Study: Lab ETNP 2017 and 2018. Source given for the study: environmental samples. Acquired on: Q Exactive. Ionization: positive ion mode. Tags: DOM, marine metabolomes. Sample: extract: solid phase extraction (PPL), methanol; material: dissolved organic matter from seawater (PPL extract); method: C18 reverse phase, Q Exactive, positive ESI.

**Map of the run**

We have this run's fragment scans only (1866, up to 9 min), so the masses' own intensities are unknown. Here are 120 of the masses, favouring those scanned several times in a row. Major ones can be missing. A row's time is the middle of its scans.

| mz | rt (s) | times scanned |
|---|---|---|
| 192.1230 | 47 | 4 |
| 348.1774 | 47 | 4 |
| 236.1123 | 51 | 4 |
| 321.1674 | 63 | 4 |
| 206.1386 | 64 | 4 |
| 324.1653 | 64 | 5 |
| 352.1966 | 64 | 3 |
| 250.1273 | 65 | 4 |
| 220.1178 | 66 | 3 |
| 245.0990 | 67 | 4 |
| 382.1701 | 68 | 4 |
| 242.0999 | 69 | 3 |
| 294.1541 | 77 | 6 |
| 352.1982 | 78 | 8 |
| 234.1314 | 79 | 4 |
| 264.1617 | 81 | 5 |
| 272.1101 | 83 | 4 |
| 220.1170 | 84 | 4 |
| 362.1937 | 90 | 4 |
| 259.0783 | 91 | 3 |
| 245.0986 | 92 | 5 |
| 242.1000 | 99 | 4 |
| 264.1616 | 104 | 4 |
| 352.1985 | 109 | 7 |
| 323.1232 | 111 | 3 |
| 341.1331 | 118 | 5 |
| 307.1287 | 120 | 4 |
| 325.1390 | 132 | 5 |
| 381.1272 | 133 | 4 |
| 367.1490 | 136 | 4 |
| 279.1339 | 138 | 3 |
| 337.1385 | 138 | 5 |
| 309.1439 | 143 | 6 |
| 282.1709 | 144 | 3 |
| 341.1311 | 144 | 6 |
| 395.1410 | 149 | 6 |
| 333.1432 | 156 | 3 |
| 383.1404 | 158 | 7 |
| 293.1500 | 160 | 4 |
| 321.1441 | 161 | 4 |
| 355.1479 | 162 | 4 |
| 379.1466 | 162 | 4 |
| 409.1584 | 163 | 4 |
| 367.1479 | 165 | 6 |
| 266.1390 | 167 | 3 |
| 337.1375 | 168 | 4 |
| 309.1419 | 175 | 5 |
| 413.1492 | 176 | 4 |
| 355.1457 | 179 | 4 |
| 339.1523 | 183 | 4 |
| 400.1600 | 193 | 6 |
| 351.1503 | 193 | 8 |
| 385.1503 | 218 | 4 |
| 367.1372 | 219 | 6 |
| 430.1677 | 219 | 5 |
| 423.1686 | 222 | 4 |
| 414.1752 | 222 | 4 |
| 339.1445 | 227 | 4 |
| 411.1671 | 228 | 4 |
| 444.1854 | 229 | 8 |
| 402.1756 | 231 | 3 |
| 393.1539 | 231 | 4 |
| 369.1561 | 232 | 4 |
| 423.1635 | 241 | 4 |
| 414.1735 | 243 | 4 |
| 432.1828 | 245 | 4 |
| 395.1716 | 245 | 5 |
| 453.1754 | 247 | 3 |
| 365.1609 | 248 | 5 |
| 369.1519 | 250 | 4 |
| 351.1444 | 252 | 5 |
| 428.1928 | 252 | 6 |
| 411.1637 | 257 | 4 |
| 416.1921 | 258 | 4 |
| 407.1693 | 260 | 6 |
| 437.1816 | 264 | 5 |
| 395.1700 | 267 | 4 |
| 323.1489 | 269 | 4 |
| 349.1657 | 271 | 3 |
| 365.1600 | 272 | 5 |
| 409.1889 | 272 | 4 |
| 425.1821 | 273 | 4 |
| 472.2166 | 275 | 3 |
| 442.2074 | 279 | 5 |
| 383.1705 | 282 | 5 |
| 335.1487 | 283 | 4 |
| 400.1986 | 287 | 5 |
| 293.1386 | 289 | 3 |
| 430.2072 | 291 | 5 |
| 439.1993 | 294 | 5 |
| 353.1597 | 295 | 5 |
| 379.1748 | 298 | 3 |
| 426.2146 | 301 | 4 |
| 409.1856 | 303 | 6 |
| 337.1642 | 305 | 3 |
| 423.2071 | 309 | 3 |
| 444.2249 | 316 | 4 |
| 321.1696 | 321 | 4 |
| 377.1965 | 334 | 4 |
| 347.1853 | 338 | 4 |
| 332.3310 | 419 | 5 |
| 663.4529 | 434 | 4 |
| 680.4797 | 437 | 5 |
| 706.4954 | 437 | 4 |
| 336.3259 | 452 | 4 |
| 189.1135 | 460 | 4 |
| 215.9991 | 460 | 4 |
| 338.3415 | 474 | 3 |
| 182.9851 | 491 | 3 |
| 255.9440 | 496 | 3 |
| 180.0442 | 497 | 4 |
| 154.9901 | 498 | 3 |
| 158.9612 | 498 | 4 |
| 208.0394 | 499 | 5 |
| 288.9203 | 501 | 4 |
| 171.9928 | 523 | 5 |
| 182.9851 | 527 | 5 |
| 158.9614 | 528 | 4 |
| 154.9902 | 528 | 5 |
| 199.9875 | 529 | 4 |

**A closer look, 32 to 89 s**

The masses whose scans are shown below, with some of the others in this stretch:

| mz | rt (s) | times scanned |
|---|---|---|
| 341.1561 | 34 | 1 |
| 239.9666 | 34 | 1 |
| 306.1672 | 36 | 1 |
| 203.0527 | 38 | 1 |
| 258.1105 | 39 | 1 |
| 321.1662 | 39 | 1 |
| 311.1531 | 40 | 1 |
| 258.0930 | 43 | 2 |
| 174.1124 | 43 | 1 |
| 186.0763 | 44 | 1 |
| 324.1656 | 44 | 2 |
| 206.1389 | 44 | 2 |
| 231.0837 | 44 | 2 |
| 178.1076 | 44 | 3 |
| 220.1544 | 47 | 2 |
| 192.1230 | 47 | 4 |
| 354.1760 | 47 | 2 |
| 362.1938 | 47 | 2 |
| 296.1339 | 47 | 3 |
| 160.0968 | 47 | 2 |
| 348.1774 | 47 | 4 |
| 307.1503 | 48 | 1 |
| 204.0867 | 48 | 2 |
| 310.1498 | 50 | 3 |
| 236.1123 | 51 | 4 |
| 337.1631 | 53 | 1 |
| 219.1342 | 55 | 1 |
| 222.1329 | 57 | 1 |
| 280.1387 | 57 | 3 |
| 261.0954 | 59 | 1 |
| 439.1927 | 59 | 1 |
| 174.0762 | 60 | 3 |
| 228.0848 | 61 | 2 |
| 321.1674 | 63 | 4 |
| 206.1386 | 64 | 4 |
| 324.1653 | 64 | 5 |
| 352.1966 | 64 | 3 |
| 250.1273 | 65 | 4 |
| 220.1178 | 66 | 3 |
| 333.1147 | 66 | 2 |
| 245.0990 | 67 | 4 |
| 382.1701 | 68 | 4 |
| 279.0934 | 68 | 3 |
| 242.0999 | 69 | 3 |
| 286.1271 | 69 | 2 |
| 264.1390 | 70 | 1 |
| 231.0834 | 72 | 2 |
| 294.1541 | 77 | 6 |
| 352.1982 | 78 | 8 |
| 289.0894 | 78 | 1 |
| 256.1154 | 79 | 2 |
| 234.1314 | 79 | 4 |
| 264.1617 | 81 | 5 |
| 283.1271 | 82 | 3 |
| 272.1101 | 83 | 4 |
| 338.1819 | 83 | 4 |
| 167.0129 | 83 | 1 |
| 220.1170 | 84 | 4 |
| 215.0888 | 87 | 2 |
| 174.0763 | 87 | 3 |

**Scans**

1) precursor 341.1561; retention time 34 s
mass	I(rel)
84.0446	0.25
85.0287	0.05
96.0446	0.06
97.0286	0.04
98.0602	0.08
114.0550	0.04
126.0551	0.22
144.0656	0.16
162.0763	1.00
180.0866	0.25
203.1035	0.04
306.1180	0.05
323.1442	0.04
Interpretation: C12H25N2O9+; most likely C12H24N2O9 as [M+H]+. No structure assigned.
Peak formulas, by exact mass:
84.0446 C4H6NO+
85.0287 C4H5O2+
96.0446 C5H6NO+
98.0602 C5H8NO+
126.0551 C6H8NO2+
144.0656 C6H10NO3+
162.0763 C6H12NO4+
180.0866 C6H14NO5+
306.1180 C12H20NO8+ (H2O + NH3 lost)

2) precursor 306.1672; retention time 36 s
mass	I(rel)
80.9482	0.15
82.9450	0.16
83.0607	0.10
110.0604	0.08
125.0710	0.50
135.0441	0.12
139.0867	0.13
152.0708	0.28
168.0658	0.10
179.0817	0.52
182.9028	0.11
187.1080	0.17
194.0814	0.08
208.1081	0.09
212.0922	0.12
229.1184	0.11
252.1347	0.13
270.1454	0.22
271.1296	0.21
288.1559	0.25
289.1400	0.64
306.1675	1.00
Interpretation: C12H24N3O6+; most likely C12H23N3O6 as [M+H]+. No structure assigned.
Peak formulas, by exact mass:
83.0607 C4H7N2+
110.0604 C6H8NO+
125.0710 C6H9N2O+
135.0441 C8H7O2+
139.0867 C7H11N2O+
152.0708 C8H10NO2+
168.0658 C8H10NO3+
179.0817 C9H11N2O2+
187.1080 C8H15N2O3+
194.0814 C10H12NO3+
208.1081 C10H14N3O2+
212.0922 C10H14NO4+
229.1184 C10H17N2O4+ (C2H7NO2 lost)
252.1347 C12H18N3O3+ (3 H2O lost)
270.1454 C12H20N3O4+ (2 H2O lost)
271.1296 C12H19N2O5+ (H2O + NH3 lost)
288.1559 C12H22N3O5+ (H2O lost)
289.1400 C12H21N2O6+ (NH3 lost)
306.1675 precursor

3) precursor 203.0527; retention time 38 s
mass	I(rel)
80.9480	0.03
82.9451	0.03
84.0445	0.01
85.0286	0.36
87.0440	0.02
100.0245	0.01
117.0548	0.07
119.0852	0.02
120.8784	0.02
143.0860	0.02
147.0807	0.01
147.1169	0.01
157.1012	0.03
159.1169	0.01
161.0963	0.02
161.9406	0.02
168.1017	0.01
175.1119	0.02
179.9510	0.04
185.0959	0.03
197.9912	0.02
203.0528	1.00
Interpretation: C6H12NaO6+; most likely C6H12O6 as [M+Na]+. No structure assigned.
Peak formulas, by exact mass:
85.0286 C4H5O2+
87.0440 C4H7O2+
117.0548 C5H9O3+ (CH3NaO3 lost)
203.0528 precursor

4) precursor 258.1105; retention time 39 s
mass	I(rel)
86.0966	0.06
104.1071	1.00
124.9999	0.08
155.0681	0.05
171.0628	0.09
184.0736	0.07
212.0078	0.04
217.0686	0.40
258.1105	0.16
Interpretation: Composition C8H21NO6P+; not identified further.
Peak formulas, by exact mass:
86.0966 C5H12N+
104.1071 C5H14NO+
124.9999 C2H6O4P+
184.0736 C5H15NO4P+ (C3H6O2 lost)
258.1105 precursor

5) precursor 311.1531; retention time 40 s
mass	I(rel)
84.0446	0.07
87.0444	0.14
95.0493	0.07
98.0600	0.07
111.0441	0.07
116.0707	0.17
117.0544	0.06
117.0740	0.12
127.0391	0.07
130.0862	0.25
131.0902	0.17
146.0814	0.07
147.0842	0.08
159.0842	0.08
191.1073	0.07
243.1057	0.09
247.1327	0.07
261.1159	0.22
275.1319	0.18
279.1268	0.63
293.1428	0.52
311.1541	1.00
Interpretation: Candidate ion formulas, none certain: C14H23N4O2S+, score 0.67. The first would be C14H22N4O2S as [M+H]+. Assuming C14H23N4O2S+: assigned product ions: 293.1428 C14H21N4OS+, 279.1268 C13H19N4OS+, 275.1319 C14H19N4S+, 261.1159 C13H17N4S+, 191.1073 C12H15O2+, 159.0842 C8H15OS+, 147.0842 C7H15OS+, 130.0862 C6H12NO2+, 117.0740 C6H13S+, 116.0707 C5H10NO2+, 111.0441 C6H7O2+, 98.0600 C5H8NO+, 95.0493 C6H7O+, 87.0444 C4H7O2+, 84.0446 C4H6NO+. Neutral losses: H2O to 293.1428, CH4O to 279.1268, 2 H2O to 275.1319.

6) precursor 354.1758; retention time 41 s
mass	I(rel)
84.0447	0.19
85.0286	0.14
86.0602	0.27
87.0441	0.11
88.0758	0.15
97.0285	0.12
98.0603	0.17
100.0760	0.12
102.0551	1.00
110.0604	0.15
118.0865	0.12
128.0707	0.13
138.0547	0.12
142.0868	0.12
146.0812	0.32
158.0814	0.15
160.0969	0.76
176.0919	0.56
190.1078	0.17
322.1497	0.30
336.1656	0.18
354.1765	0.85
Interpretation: Composition C14H28NO9+; not identified further. Likely class: Organooxygen compounds.
Peak formulas, by exact mass:
84.0447 C4H6NO+
85.0286 C4H5O2+
86.0602 C4H8NO+
87.0441 C4H7O2+
88.0758 C4H10NO+
97.0285 C5H5O2+
98.0603 C5H8NO+
100.0760 C5H10NO+
102.0551 C4H8NO2+
110.0604 C6H8NO+
118.0865 C5H12NO2+
128.0707 C6H10NO2+
138.0547 C7H8NO2+
142.0868 C7H12NO2+
146.0812 C6H12NO3+
158.0814 C7H12NO3+
160.0969 C7H14NO3+
176.0919 C7H14NO4+
190.1078 C8H16NO4+
322.1497 C13H24NO8+ (CH4O lost)
336.1656 C14H26NO8+ (H2O lost)
354.1765 precursor

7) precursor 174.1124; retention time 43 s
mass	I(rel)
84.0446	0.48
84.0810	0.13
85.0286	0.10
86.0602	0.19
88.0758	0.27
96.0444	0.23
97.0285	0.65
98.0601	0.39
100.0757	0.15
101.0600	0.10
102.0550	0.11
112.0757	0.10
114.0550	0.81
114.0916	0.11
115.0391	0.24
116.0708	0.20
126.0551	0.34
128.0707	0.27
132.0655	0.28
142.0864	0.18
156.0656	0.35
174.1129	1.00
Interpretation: Composition C8H16NO3+; not identified further.
Peak formulas, by exact mass:
84.0446 C4H6NO+ (C4H10O2 lost)
84.0810 C5H10N+ (C3H6O3 lost)
85.0286 C4H5O2+ (C4H11NO lost)
86.0602 C4H8NO+ (C4H8O2 lost)
88.0758 C4H10NO+ (C4H6O2 lost)
96.0444 C5H6NO+
97.0285 C5H5O2+
98.0601 C5H8NO+ (C3H8O2 lost)
100.0757 C5H10NO+ (C3H6O2 lost)
101.0600 C5H9O2+ (C3H7NO lost)
102.0550 C4H8NO2+ (C4H8O lost)
112.0757 C6H10NO+ (C2H6O2 lost)
114.0550 C5H8NO2+ (C3H8O lost)
114.0916 C6H12NO+ (C2H4O2 lost)
115.0391 C5H7O3+ (C3H9N lost)
116.0708 C5H10NO2+ (C3H6O lost)
126.0551 C6H8NO2+
128.0707 C6H10NO2+ (C2H6O lost)
132.0655 C5H10NO3+ (C3H6 lost)
142.0864 C7H12NO2+ (CH4O lost)
174.1129 precursor

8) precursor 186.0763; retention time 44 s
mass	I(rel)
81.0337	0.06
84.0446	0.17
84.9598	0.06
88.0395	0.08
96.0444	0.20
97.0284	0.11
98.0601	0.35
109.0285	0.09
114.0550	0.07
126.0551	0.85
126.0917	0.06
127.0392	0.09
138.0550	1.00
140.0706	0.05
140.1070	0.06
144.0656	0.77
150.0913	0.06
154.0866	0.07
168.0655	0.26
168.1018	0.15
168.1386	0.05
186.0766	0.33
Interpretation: Composition C8H12NO4+; not identified further.
Peak formulas, by exact mass:
81.0337 C5H5O+
84.0446 C4H6NO+
88.0395 C3H6NO2+ (C5H6O2 lost)
96.0444 C5H6NO+ (C3H6O3 lost)
97.0284 C5H5O2+ (C3H7NO2 lost)
98.0601 C5H8NO+ (C3H4O3 lost)
109.0285 C6H5O2+ (C2H7NO2 lost)
114.0550 C5H8NO2+ (C3H4O2 lost)
126.0551 C6H8NO2+ (C2H4O2 lost)
127.0392 C6H7O3+ (C2H5NO lost)
138.0550 C7H8NO2+ (CH4O2 lost)
140.0706 C7H10NO2+ (CH2O2 lost)
144.0656 C6H10NO3+ (C2H2O lost)
168.0655 C8H10NO3+ (H2O lost)
186.0766 precursor

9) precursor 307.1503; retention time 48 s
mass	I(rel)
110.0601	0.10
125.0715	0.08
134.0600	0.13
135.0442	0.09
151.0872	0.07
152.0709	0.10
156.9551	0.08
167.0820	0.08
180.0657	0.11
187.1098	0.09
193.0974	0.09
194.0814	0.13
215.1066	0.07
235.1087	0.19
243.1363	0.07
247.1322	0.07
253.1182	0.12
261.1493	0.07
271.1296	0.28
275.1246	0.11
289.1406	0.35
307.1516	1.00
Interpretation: C12H23N2O7+; most likely C12H22N2O7 as [M+H]+. No structure assigned.
Peak formulas, by exact mass:
110.0601 C6H8NO+
125.0715 C6H9N2O+
134.0600 C8H8NO+
135.0442 C8H7O2+
151.0872 C8H11N2O+
152.0709 C8H10NO2+
167.0820 C8H11N2O2+
180.0657 C9H10NO3+
193.0974 C10H13N2O2+
194.0814 C10H12NO3+
235.1087 C12H15N2O3+
253.1182 C12H17N2O4+ (3 H2O lost)
271.1296 C12H19N2O5+ (2 H2O lost)
275.1246 C11H19N2O6+ (CH4O lost)
289.1406 C12H21N2O6+ (H2O lost)
307.1516 precursor

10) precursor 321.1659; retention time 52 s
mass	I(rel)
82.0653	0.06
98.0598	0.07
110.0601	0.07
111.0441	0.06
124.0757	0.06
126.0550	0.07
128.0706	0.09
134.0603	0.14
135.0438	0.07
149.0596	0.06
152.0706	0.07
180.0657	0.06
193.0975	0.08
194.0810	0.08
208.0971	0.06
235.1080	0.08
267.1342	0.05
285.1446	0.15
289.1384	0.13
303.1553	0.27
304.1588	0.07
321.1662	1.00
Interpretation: Tentative composition C13H25N2O7+.
Peak formulas, by exact mass:
82.0653 C5H8N+
98.0598 C5H8NO+
110.0601 C6H8NO+
111.0441 C6H7O2+
124.0757 C7H10NO+
126.0550 C6H8NO2+
128.0706 C6H10NO2+
134.0603 C8H8NO+
135.0438 C8H7O2+
149.0596 C9H9O2+
152.0706 C8H10NO2+
193.0975 C10H13N2O2+
194.0810 C10H12NO3+
208.0971 C11H14NO3+
235.1080 C12H15N2O3+
267.1342 C13H19N2O4+ (3 H2O lost)
285.1446 C13H21N2O5+ (2 H2O lost)
289.1384 C12H21N2O6+ (CH4O lost)
303.1553 C13H23N2O6+ (H2O lost)
321.1662 precursor

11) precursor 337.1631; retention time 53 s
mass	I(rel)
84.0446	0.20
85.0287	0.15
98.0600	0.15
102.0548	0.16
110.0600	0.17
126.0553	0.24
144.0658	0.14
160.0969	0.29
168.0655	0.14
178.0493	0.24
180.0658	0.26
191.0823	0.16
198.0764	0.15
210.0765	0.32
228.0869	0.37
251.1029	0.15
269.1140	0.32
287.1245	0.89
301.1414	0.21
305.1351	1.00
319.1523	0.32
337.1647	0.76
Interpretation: Neutral losses: H2O to 319.1523, 2 H2O to 301.1414. Small ions: 160.0969 C7H14NO3+, 144.0658 C6H10NO3+, 126.0553 C6H8NO2+, 110.0600 C6H8NO+, 102.0548 C4H8NO2+, 98.0600 C5H8NO+, 85.0287 C4H5O2+, 84.0446 C4H6NO+. Commonly read as 84.0446 (glutamate or glutamine fragment), though other structures fit.

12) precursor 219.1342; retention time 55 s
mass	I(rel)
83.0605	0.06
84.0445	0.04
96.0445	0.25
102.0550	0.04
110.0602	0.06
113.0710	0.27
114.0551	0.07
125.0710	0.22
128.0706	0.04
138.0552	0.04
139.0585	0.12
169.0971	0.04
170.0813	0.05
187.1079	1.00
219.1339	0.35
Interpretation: Composition C9H19N2O4+; not identified further.
Peak formulas, by exact mass:
83.0605 C4H7N2+
84.0445 C4H6NO+
96.0445 C5H6NO+
110.0602 C6H8NO+
113.0710 C5H9N2O+
114.0551 C5H8NO2+
125.0710 C6H9N2O+
138.0552 C7H8NO2+
169.0971 C8H13N2O2+
170.0813 C8H12NO3+
187.1079 C8H15N2O3+ (CH4O lost)
219.1339 precursor

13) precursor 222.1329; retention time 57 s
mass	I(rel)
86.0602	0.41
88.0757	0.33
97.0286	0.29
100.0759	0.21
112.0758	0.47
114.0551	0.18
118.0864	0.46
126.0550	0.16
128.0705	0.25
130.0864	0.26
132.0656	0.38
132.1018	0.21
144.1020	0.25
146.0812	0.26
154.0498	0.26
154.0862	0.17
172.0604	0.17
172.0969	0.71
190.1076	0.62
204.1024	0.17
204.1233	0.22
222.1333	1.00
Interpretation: Composition C9H20NO5+; not identified further.
Peak formulas, by exact mass:
86.0602 C4H8NO+
88.0757 C4H10NO+
97.0286 C5H5O2+
100.0759 C5H10NO+
112.0758 C6H10NO+
114.0551 C5H8NO2+
118.0864 C5H12NO2+
126.0550 C6H8NO2+
128.0705 C6H10NO2+
130.0864 C6H12NO2+ (C3H8O3 lost)
132.0656 C5H10NO3+ (C4H10O2 lost)
132.1018 C6H14NO2+ (C3H6O3 lost)
144.1020 C7H14NO2+ (C2H6O3 lost)
146.0812 C6H12NO3+ (C3H8O2 lost)
154.0862 C8H12NO2+
172.0969 C8H14NO3+
190.1076 C8H16NO4+ (CH4O lost)
204.1233 C9H18NO4+ (H2O lost)
222.1333 precursor

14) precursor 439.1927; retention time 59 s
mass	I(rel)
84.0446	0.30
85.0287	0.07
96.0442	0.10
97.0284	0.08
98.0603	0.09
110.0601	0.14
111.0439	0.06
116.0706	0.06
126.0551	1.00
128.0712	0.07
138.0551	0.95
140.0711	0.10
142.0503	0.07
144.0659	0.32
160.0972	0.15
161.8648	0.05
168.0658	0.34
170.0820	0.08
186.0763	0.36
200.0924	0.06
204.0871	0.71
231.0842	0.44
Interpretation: Tentatively alpha-GalNpAc-(1->3)-GalpNAc-OMe, COC1OC(CO)C(O)C(OC2OC(CO)C(O)C(O)C2NC(C)=O)C1NC(C)=O or a related isomer (C17H30N2O11, [M+H]+). Likely class: Organooxygen compounds.
Structure candidates for C17H30N2O11 [M+H]+, most likely first:
alpha-GalNpAc-(1->3)-GalpNAc-OMe, COC1OC(CO)C(O)C(OC2OC(CO)C(O)C(O)C2NC(C)=O)C1NC(C)=O 0.06
COC1OC(CO)C(OC2OC(CO)C(O)C(O)C2NC(C)=O)C(O)C1NC(C)=O 0.06
other 0.88
Peak formulas, by exact mass:
84.0446 C4H6NO+
85.0287 C4H5O2+
96.0442 C5H6NO+
97.0284 C5H5O2+
98.0603 C5H8NO+
110.0601 C6H8NO+
111.0439 C6H7O2+
116.0706 C5H10NO2+
126.0551 C6H8NO2+
128.0712 C6H10NO2+
138.0551 C7H8NO2+
140.0711 C7H10NO2+
142.0503 C6H8NO3+
144.0659 C6H10NO3+
160.0972 C7H14NO3+
168.0658 C8H10NO3+
170.0820 C8H12NO3+
186.0763 C8H12NO4+
200.0924 C9H14NO4+
204.0871 C8H14NO5+

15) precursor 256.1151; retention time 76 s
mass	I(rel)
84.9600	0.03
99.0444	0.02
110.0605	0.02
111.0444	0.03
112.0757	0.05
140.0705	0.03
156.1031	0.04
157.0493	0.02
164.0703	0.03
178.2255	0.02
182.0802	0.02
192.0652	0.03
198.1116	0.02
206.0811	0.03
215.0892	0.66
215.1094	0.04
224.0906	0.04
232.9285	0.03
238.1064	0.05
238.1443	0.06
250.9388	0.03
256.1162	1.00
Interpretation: C10H19NNaO5+; most likely C10H19NO5 as [M+Na]+. No structure assigned. Likely class: Organooxygen compounds. This ion alone may not settle the call.
Peak formulas, by exact mass:
111.0444 C6H7O2+
112.0757 C6H10NO+
140.0705 C7H10NO2+
164.0703 C9H10NO2+
215.0892 C8H16NaO5+ (C2H3N lost)
256.1162 precursor

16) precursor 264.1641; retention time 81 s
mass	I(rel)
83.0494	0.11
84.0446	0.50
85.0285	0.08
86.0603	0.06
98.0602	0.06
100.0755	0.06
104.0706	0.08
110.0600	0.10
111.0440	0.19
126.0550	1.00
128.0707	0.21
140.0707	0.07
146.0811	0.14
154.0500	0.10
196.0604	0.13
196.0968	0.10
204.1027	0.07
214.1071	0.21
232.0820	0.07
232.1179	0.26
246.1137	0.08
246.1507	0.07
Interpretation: Candidate ion formulas, none certain: C12H26NO3S+, score 0.31. Small ions: 146.0811 C6H12NO3+, 104.0706 C4H10NO2+, 86.0603 C4H8NO+.

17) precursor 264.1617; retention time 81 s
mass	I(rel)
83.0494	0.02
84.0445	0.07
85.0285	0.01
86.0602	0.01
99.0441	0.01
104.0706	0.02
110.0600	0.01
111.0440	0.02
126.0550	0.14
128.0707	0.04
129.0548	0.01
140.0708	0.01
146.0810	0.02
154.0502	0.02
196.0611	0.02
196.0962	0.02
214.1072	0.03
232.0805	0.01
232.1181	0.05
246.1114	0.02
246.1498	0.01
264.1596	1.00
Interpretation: Tentative composition C15H22NO3+.
Peak formulas, by exact mass:
83.0494 C5H7O+
84.0445 C4H6NO+
85.0285 C4H5O2+
86.0602 C4H8NO+
99.0441 C5H7O2+
104.0706 C4H10NO2+
110.0600 C6H8NO+
111.0440 C6H7O2+
126.0550 C6H8NO2+
128.0707 C6H10NO2+
129.0548 C6H9O3+
140.0708 C7H10NO2+
146.0810 C6H12NO3+
154.0502 C7H8NO3+
196.0962 C10H14NO3+ (C5H8 lost)
246.1498 C15H20NO2+ (H2O lost)
264.1596 precursor

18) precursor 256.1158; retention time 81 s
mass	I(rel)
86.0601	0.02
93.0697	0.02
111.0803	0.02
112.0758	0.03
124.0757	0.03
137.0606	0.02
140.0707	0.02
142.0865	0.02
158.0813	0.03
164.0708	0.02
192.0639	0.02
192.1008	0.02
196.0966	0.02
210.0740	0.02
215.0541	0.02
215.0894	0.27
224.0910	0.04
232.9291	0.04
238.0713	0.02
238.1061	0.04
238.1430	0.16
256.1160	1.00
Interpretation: C10H19NNaO5+; most likely C10H19NO5 as [M+Na]+. No structure assigned. Likely class: Organooxygen compounds. This ion alone may not settle the call.
Peak formulas, by exact mass:
86.0601 C4H8NO+
93.0697 C7H9+
111.0803 C7H11O+
112.0758 C6H10NO+
124.0757 C7H10NO+
137.0606 C8H9O2+
140.0707 C7H10NO2+
142.0865 C7H12NO2+
158.0813 C7H12NO3+ (C3H7NaO2 lost)
164.0708 C9H10NO2+
196.0966 C10H14NO3+
210.0740 C8H13NNaO4+ (C2H6O lost)
215.0894 C8H16NaO5+ (C2H3N lost)
238.1061 C10H17NNaO4+ (H2O lost)
256.1160 precursor

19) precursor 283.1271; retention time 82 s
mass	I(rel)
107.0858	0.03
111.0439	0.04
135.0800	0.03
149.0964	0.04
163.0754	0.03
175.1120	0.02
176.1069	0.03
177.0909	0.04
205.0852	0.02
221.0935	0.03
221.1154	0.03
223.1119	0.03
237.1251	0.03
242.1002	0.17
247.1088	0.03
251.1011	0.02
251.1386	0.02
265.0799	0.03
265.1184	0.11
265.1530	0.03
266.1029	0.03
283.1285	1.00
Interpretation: Tentative composition C13H19N2O5+. This scan alone may not settle the call.
Peak formulas, by exact mass:
107.0858 C8H11+
111.0439 C6H7O2+
135.0800 C9H11O+
149.0964 C10H13O+
163.0754 C10H11O2+
175.1120 C12H15O+
176.1069 C11H14NO+
177.0909 C11H13O2+
205.0852 C12H13O3+ (CH6N2O2 lost)
247.1088 C13H15N2O3+ (2 H2O lost)
265.1184 C13H17N2O4+ (H2O lost)
266.1029 C13H16NO5+ (NH3 lost)
283.1285 precursor

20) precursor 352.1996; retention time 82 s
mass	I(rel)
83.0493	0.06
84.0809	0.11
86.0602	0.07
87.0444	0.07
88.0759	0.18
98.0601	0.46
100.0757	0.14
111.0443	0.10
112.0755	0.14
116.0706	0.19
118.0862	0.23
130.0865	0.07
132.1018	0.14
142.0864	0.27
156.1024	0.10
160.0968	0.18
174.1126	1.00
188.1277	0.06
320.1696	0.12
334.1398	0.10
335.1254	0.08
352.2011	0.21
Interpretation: Small ions: 174.1126 C8H16NO3+, 160.0968 C7H14NO3+, 156.1024 C8H14NO2+, 142.0864 C7H12NO2+, 130.0865 C6H12NO2+, 118.0862 C5H12NO2+, 116.0706 C5H10NO2+, 111.0443 C6H7O2+, 100.0757 C5H10NO+, 98.0601 C5H8NO+, 88.0759 C4H10NO+, 87.0444 C4H7O2+, 86.0602 C4H8NO+, 84.0809 C5H10N+, 83.0493 C5H7O+.

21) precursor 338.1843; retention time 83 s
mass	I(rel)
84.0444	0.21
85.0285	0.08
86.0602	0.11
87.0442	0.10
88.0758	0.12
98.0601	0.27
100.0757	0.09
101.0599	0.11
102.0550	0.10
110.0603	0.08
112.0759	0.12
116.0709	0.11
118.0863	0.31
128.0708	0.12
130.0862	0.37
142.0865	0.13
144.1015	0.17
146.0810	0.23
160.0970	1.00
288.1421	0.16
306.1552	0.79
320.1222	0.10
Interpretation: Small ions: 160.0970 C7H14NO3+, 146.0810 C6H12NO3+, 142.0865 C7H12NO2+, 128.0708 C6H10NO2+, 118.0863 C5H12NO2+, 116.0709 C5H10NO2+, 112.0759 C6H10NO+, 110.0603 C6H8NO+, 102.0550 C4H8NO2+, 101.0599 C5H9O2+, 100.0757 C5H10NO+, 98.0601 C5H8NO+, 88.0758 C4H10NO+, 87.0442 C4H7O2+, 86.0602 C4H8NO+, 85.0285 C4H5O2+, 84.0444 C4H6NO+. Commonly read as 84.0444 (glutamate or glutamine fragment), though other structures fit.

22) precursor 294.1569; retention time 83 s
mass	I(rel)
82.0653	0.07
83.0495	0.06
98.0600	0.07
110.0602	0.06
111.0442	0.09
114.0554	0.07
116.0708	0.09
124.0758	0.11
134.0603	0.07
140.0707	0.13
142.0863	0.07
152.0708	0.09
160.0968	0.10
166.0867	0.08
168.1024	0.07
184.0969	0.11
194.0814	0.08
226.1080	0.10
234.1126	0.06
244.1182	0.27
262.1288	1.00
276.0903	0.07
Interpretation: C12H24NO7+; most likely C12H23NO7 as [M+H]+. No structure assigned.
Structure candidates for C12H23NO7 [M+H]+, most likely first:
COC1OC(C)C(NC(=O)C(O)CCO)C(O)C1OC 0.08
COC1OC(CO)C(O)C(O)C1CC1NCC(O)C1O 0.07
other 0.85
Peak formulas, by exact mass:
82.0653 C5H8N+
83.0495 C5H7O+
98.0600 C5H8NO+
110.0602 C6H8NO+
111.0442 C6H7O2+
114.0554 C5H8NO2+
116.0708 C5H10NO2+
124.0758 C7H10NO+
134.0603 C8H8NO+
140.0707 C7H10NO2+
142.0863 C7H12NO2+
152.0708 C8H10NO2+
160.0968 C7H14NO3+
166.0867 C9H12NO2+
168.1024 C9H14NO2+
184.0969 C9H14NO3+
194.0814 C10H12NO3+
226.1080 C11H16NO4+
244.1182 C11H18NO5+
262.1288 C11H20NO6+ (CH4O lost)

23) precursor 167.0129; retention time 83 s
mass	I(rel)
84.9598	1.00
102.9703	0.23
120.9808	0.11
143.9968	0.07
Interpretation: Likely inorganic or metal-containing ion.

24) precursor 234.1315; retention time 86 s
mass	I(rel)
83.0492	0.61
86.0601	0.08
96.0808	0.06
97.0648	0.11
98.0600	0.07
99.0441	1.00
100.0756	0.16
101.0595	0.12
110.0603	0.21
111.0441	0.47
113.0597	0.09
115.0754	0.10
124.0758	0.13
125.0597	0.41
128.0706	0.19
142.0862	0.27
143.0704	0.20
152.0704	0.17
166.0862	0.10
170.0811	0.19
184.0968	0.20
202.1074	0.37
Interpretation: Small ions: 96.0808 C6H10N+.

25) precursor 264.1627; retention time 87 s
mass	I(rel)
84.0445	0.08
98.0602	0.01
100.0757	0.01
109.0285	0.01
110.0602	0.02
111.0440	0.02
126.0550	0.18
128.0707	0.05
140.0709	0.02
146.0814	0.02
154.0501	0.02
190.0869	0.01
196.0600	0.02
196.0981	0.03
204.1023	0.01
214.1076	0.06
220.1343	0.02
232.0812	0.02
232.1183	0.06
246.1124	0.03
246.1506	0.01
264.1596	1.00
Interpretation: Small ions: 146.0814 C6H12NO3+, 100.0757 C5H10NO+.

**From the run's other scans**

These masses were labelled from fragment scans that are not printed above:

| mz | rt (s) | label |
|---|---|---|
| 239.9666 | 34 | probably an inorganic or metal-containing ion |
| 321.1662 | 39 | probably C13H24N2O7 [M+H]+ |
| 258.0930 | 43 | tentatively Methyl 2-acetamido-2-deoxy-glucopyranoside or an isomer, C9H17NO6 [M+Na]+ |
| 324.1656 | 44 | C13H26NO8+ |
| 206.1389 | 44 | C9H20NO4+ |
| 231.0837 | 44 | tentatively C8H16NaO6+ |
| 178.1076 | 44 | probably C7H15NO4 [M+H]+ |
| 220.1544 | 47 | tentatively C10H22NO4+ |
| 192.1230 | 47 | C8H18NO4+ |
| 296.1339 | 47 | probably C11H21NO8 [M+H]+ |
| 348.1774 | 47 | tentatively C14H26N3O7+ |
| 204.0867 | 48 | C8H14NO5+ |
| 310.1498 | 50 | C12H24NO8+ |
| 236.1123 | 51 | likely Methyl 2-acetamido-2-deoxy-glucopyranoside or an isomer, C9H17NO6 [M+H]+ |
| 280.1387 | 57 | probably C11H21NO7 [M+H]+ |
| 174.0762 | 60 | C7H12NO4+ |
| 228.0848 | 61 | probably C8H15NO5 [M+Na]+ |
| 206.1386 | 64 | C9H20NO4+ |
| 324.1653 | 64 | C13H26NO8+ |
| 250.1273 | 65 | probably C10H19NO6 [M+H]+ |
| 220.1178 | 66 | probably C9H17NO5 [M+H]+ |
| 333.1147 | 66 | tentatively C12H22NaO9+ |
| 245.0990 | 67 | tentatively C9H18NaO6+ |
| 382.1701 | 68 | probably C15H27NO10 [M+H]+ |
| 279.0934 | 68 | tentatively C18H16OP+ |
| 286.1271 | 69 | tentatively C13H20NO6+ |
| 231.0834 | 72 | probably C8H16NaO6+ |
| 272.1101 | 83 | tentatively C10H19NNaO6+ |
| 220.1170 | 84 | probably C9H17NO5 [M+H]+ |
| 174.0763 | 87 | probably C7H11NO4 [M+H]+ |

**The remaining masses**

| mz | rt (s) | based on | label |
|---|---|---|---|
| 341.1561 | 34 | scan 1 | probably C12H24N2O9 [M+H]+ |
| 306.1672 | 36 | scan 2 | probably C12H23N3O6 [M+H]+ |
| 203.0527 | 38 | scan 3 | probably C6H12O6 [M+Na]+ |
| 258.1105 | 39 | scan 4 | C8H21NO6P+ |
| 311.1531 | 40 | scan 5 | unknown |
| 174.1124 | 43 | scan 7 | C8H16NO3+ |
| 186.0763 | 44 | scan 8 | C8H12NO4+ |
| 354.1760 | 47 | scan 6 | C14H28NO9+ |
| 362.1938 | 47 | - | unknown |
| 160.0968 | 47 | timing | probably [M+H-H2O]+ of the molecule that gives 178.1076 (C7H15NO4) |
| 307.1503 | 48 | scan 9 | probably C12H22N2O7 [M+H]+ |
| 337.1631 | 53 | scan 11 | unknown |
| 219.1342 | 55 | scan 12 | C9H19N2O4+ |
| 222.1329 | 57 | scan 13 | C9H20NO5+ |
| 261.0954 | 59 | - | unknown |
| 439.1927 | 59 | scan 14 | tentatively alpha-GalNpAc-(1->3)-GalpNAc-OMe or an isomer, C17H30N2O11 [M+H]+ |
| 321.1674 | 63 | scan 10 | tentatively C13H25N2O7+ |
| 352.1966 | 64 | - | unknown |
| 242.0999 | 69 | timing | probably [M+Na]+ of the molecule that gives 220.1178 (C9H17NO5) |
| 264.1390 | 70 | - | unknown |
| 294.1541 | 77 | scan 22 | probably C12H23NO7 [M+H]+ |
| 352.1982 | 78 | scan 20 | unknown |
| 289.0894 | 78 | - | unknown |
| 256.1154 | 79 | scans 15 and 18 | probably C10H19NO5 [M+Na]+ |
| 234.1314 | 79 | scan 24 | unknown |
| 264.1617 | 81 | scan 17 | tentatively C15H22NO3+ |
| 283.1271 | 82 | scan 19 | tentatively C13H19N2O5+ |
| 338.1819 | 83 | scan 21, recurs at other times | unknown (perhaps background, or a peak's tail) |
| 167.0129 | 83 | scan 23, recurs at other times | probably an inorganic or metal-containing ion (perhaps background, or a peak's tail) |
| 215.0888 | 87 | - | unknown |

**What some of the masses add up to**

- At 44 s, 2 masses probably come from one molecule, C7H15NO4: 178.1076 [M+H]+ and 160.0968 [M+H-H2O]+.
- At 66 s, 2 masses probably come from one molecule, C9H17NO5: 220.1178 [M+H]+ and 242.0999 [M+Na]+.